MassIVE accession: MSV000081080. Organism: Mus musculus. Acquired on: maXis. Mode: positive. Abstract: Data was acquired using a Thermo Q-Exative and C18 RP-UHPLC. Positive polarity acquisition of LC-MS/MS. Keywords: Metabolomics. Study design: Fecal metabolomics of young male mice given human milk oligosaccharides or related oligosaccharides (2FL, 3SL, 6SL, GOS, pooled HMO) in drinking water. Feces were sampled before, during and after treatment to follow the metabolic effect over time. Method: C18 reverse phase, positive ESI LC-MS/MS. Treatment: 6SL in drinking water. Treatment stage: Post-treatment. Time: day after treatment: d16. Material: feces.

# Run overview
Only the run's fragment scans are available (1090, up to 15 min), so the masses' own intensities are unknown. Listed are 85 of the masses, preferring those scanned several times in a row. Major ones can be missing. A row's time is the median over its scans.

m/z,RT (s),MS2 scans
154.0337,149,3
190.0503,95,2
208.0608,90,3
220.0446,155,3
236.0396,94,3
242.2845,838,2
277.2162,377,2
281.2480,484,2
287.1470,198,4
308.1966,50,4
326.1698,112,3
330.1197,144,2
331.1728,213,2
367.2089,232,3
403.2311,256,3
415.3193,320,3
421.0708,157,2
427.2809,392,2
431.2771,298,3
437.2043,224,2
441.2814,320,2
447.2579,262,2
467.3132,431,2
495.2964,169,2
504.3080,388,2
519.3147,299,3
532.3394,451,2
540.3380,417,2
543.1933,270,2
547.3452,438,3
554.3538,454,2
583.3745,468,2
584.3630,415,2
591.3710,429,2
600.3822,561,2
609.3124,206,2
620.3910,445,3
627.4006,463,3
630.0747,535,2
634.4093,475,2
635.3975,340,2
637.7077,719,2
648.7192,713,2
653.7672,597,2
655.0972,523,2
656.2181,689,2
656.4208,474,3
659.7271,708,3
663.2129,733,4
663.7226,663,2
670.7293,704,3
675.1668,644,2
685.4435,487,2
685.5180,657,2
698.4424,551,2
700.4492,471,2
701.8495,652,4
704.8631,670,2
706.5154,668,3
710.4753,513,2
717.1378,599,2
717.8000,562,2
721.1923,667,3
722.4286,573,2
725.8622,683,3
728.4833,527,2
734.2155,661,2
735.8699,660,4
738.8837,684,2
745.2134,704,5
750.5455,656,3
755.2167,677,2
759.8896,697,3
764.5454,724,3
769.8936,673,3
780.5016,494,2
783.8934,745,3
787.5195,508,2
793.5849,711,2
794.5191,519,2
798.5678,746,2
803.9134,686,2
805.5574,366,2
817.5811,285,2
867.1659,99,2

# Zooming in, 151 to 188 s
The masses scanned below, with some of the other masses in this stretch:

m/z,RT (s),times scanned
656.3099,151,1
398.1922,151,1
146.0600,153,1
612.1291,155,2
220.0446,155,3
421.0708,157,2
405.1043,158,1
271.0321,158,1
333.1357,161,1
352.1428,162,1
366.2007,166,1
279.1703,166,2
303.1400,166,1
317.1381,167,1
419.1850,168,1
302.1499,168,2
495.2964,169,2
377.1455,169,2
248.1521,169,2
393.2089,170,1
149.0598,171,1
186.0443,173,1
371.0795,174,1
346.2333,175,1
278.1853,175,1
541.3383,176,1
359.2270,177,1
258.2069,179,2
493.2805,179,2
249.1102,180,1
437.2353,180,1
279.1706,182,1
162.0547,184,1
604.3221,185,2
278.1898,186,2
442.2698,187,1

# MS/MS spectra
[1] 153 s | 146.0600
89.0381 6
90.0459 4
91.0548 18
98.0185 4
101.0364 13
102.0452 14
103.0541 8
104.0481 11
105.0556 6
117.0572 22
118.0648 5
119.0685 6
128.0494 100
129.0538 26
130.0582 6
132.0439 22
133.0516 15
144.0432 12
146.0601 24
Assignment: The ion is C9H8NO+. Confidence 1.00.
Peak formulas, by exact mass: 89.0381 = C7H5+ (loss of C2H3NO) | 91.0548 = C7H7+ (loss of C2HNO) | 103.0541 = C8H7+ (loss of HNCO) | 117.0572 = C8H7N+• | 118.0648 = C8H8N+ (loss of CO) | 128.0494 = C9H6N+ (loss of H2O) | 132.0439 = C8H6NO+ (loss of CH2) | 133.0516 = C8H7NO+• | 146.0601 = C9H8NO+ (precursor)

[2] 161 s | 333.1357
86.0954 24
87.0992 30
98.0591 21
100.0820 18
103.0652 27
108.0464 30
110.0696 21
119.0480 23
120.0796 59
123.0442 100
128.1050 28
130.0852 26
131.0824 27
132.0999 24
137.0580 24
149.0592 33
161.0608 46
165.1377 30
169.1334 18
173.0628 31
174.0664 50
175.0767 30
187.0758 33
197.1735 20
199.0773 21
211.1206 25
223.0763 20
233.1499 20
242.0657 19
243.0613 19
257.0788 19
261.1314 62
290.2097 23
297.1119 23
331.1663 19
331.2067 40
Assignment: By mass alone: 165.1377 C10H17N2+, 123.0442 C7H7O2+, 86.0954 C5H12N+.

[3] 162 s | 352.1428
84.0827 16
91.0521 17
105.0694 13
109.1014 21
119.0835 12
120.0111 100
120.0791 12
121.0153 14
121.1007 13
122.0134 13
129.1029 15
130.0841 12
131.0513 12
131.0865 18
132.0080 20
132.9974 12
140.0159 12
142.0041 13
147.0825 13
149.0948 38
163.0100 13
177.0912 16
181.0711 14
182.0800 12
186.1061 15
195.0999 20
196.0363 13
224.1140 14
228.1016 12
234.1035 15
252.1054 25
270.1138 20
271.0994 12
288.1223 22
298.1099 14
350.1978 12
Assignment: Losses from the precursor: 3 H2O to 298.1099. By mass alone: 129.1029 C6H13N2O+, 121.1007 C9H13+, 109.1014 C8H13+, 105.0694 C8H9+.

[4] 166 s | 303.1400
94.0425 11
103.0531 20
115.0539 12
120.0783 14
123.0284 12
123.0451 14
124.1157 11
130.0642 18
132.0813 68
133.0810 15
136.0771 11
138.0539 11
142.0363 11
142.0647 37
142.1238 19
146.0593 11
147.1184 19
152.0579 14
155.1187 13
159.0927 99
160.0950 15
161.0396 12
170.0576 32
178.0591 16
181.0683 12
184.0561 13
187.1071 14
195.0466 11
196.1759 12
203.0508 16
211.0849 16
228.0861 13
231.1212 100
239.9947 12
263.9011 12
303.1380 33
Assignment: By mass alone: 130.0642 C9H8N+, 115.0539 C9H7+.

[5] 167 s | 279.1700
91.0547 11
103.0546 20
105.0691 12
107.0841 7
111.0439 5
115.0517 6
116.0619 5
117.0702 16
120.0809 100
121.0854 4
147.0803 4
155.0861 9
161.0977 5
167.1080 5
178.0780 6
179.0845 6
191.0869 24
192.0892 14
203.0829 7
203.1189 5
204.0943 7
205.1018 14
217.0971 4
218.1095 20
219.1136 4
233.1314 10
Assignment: Tentatively Phenylalanylisoleucine, CCC(C)C(NC(=O)C(N)Cc1ccccc1)C(=O)O or a related isomer (C15H22N2O3, [M+H]+). Confidence 0.67. Class: Carboxylic acids and derivatives.
Peak formulas, by exact mass: 91.0547 = C7H7+ | 103.0546 = C8H7+ | 105.0691 = C8H9+ | 111.0439 = C6H7O2+ | 117.0702 = C9H9+ | 120.0809 = C8H10N+ | 147.0803 = C10H11O+ | 155.0861 = C12H11+ | 179.0845 = C14H11+ | 192.0892 = C10H12N2O2+• | 217.0971 = C12H13N2O2+

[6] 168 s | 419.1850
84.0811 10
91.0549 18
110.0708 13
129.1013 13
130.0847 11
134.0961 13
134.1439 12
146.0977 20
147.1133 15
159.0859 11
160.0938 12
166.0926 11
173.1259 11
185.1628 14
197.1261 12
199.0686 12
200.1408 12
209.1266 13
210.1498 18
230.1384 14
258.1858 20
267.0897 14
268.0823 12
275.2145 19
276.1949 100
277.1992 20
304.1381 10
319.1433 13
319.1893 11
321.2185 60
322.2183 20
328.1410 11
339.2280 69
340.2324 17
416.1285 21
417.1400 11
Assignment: Losses from the precursor: SO3 to 339.2280. By mass alone: 134.0961 C9H12N+, 110.0708 C5H8N3+, 91.0549 C7H7+, 84.0811 C5H10N+.

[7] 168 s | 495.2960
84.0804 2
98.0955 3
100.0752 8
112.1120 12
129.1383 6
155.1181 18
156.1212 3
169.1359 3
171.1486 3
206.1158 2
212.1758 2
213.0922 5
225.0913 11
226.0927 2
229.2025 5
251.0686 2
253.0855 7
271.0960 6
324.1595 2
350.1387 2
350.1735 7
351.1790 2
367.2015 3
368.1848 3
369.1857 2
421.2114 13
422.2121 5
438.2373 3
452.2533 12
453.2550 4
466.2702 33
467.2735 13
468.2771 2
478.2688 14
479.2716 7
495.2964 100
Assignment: Ion C28H39N4O4+, likely [M+H]+ of C28H38N4O4; structure open. Confidence 0.76. Class: Macrolactams.
Peak formulas, by exact mass: 84.0804 = C5H10N+ | 98.0955 = C6H12N+ | 100.0752 = C5H10NO+ | 112.1120 = C7H14N+ | 129.1383 = C7H17N2+ | 155.1181 = C8H15N2O+ | 171.1486 = C9H19N2O+ | 212.1758 = C11H22N3O+ | 225.0913 = C15H13O2+ | 229.2025 = C11H25N4O+ | 253.0855 = C16H13O3+ | 324.1595 = C20H22NO3+ | 350.1387 = C21H20NO4+ | 350.1735 = C22H24NO3+ | 367.2015 = C22H27N2O3+ | 368.1848 = C22H26NO4+ | 369.1857 = C26H25O2+ | 421.2114 = C25H29N2O4+ (loss of C3H10N2) | 438.2373 = C25H32N3O4+ (loss of C3H7N) | 452.2533 = C26H34N3O4+ (loss of C2H5N) | 466.2702 = C27H36N3O4+ (loss of CH3N) | 478.2688 = C28H36N3O4+ (loss of NH3) | 495.2964 = C28H39N4O4+ (precursor)
Possible structures for C28H38N4O4 [M+H]+ (probability): 17% O=C1CC2NCCCNCCCCN(CCCN1)C(=O)CCc1ccc(O)c(c1)Oc1ccc2cc1 (in silico) | 83% none of these

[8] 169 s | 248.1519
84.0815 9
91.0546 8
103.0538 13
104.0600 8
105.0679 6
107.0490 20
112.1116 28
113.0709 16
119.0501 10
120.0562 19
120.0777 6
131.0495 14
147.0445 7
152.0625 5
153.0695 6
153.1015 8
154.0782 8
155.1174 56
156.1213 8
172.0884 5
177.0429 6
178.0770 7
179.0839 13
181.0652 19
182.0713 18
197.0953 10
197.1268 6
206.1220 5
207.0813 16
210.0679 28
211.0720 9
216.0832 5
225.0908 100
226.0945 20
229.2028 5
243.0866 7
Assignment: By mass alone: 113.0709 C5H9N2O+, 112.1116 C7H14N+, 84.0815 C5H10N+.

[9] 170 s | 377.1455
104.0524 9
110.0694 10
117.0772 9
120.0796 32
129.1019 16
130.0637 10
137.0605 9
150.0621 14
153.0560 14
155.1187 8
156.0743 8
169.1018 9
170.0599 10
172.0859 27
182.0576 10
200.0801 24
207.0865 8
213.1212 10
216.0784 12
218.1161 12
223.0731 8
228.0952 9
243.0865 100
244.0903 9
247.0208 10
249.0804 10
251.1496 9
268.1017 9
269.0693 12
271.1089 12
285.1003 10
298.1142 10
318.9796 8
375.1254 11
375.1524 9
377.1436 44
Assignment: [M+H]+ of C17H20N4O6; best candidate, uncertain: Riboflavin, Cc1cc2nc3c(=O)[nH]c(=O)nc-3n(CC(O)C(O)C(O)CO)c2cc1C. Confidence 0.58. Class: Pteridines and derivatives.
Peak formulas, by exact mass: 129.1019 = C6H13N2O+ | 137.0605 = C8H9O2+ | 169.1018 = C13H13+ | 170.0599 = C11H8NO+ | 172.0859 = C10H10N3+ | 216.0784 = C13H12O3+• | 269.0693 = C15H11NO4+• | 271.1089 = C15H15N2O3+ | 298.1142 = C13H18N2O6+• | 377.1436 = C17H21N4O6+ (precursor)
Possible structures for C17H20N4O6 [M+H]+ (probability): 58% Riboflavin, Cc1cc2nc3c(=O)[nH]c(=O)nc-3n(CC(O)C(O)C(O)CO)c2cc1C | 8% Cc1ccc2c(nc3c(=O)[nH]c(=O)nc-3n2CC(O)C(O)C(O)CO)c1C | 34% none of these

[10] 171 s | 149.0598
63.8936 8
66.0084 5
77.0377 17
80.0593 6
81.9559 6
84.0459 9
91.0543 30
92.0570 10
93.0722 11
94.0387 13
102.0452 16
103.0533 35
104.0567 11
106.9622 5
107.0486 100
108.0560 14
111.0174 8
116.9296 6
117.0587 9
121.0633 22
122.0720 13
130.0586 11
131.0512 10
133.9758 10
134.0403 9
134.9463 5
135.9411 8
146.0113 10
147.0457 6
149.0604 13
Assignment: Ion C9H9O2+, likely [M+H]+ of C9H8O2; structure open. Confidence 0.87.
Peak formulas, by exact mass: 77.0377 = C6H5+ (loss of C3H4O2) | 91.0543 = C7H7+ (loss of C2H2O2) | 103.0533 = C8H7+ (loss of CH2O2) | 107.0486 = C7H7O+ (loss of C2H2O) | 108.0560 = C7H8O+• | 149.0604 = C9H9O2+ (precursor)

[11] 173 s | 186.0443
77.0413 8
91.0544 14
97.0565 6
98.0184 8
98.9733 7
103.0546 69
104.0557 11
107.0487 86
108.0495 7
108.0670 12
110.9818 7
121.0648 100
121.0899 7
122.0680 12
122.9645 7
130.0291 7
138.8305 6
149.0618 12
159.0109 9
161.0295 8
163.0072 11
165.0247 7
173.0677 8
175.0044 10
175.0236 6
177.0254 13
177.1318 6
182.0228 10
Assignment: By mass alone: 121.0648 C8H9O+.

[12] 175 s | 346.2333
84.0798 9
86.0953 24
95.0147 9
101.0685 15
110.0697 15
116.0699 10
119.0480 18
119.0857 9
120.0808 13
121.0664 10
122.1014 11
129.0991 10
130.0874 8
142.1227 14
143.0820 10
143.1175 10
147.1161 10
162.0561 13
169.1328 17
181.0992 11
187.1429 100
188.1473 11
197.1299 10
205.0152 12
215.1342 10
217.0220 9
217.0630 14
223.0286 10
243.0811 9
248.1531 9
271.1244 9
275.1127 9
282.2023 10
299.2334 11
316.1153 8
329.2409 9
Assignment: Tentative composition C16H32N3O5+. Confidence 0.59.
Peak formulas, by exact mass: 84.0798 = C5H10N+ | 86.0953 = C5H12N+ | 116.0699 = C5H10NO2+ | 119.0857 = C9H11+ | 120.0808 = C8H10N+ | 142.1227 = C8H16NO+ | 143.0820 = C6H11N2O2+ | 143.1175 = C7H15N2O+ | 147.1161 = C11H15+ | 169.1328 = C9H17N2O+ | 187.1429 = C9H19N2O2+ | 282.2023 = C11H28N3O5+ (loss of C5H4)
Possible structures for C16H31N3O5 [M+H]+ (probability): 15% Thr-Leu-Ile, CCC(C)C(NC(=O)C(CC(C)C)NC(=O)C(N)C(C)O)C(=O)O | 9% Thr-Ile-Leu, CCC(C)C(NC(=O)C(N)C(C)O)C(=O)NC(CC(C)C)C(=O)O | 8% Thr-Ile-Ile, CCC(C)C(NC(=O)C(NC(=O)C(N)C(C)O)C(C)CC)C(=O)O | 6% Thr-Leu-Leu, CC(C)CC(NC(=O)C(CC(C)C)NC(=O)C(N)C(C)O)C(=O)O | 62% none of these

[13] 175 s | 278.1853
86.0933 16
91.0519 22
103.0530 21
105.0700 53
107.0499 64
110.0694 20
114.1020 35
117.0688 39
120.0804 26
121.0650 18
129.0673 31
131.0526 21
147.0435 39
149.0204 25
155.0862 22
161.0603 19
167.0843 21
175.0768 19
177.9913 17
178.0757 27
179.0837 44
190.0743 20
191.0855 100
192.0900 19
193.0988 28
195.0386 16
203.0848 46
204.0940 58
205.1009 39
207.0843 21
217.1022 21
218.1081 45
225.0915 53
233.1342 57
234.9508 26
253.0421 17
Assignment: By mass alone: 121.0650 C8H9O+, 120.0804 C8H10N+, 117.0688 C9H9+, 114.1020 C5H12N3+, 107.0499 C7H7O+, 105.0700 C8H9+.

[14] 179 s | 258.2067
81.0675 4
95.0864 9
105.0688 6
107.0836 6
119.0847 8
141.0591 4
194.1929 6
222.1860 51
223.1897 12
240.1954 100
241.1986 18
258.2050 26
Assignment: The ion is C14H28NO3+. A better scan would help confirm this. Confidence 0.92.
Peak formulas, by exact mass: 105.0688 = C8H9+ | 119.0847 = C9H11+ | 222.1860 = C14H24NO+ (loss of 2 H2O) | 240.1954 = C14H26NO2+ (loss of H2O) | 258.2050 = C14H28NO3+ (precursor)

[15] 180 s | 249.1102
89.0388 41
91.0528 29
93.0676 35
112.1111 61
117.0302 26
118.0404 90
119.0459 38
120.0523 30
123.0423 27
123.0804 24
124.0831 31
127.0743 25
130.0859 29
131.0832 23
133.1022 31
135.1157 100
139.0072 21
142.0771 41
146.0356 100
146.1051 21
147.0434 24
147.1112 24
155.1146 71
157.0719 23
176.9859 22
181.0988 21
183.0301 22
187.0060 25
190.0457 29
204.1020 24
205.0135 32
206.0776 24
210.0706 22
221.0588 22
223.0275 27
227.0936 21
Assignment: Tentative composition C12H18NaO4+. Another ion of the same compound would help confirm this.

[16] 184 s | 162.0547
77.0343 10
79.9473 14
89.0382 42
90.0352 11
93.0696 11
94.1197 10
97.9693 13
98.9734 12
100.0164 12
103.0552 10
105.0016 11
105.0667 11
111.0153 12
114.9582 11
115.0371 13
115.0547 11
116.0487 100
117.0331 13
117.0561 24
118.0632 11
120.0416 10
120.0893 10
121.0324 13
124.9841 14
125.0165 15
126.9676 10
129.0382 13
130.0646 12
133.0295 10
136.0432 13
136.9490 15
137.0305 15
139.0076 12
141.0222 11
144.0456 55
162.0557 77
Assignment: Ion C9H8NO2+, likely [M+H]+ of C9H7NO2; structure open.

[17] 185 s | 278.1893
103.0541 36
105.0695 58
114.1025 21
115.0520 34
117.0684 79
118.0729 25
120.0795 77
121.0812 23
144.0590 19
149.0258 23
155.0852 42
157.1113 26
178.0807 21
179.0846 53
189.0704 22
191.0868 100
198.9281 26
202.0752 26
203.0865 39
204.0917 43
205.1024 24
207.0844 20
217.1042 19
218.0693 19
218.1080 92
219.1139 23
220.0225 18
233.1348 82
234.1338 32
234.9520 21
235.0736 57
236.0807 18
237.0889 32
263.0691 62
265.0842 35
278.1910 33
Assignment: The ion is C20H24N+. Much of the strong signal is not assigned to this ion.

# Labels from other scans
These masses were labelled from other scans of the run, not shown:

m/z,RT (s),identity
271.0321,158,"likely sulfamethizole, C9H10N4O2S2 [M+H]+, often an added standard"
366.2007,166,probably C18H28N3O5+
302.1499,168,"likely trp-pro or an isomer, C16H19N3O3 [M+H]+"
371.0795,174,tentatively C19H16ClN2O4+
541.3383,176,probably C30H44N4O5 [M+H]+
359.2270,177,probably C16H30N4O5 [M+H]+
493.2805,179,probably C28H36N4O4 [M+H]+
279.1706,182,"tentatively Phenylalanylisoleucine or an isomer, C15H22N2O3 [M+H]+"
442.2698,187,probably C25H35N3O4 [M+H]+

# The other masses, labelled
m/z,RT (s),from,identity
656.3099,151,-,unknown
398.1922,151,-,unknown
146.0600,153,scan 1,C9H8NO+
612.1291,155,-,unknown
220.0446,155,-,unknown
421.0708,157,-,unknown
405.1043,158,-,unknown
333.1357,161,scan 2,unknown
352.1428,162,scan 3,unknown
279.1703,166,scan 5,"tentatively Phenylalanylisoleucine or an isomer, C15H22N2O3 [M+H]+"
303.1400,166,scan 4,unknown
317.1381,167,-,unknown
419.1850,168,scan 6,unknown
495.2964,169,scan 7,probably C28H38N4O4 [M+H]+
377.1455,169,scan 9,"tentatively Riboflavin, C17H20N4O6 [M+H]+"
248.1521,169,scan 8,unknown
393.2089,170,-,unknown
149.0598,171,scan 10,probably C9H8O2 [M+H]+
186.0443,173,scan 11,unknown
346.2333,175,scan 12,tentatively C16H32N3O5+
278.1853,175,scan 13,unknown
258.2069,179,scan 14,probably C14H28NO3+
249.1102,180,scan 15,tentatively C12H18NaO4+
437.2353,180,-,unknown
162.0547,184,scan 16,probably C9H7NO2 [M+H]+
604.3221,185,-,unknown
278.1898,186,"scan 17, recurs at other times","probably C20H24N+ (the spectrum may be mixed) (perhaps background, or a peak's tail)"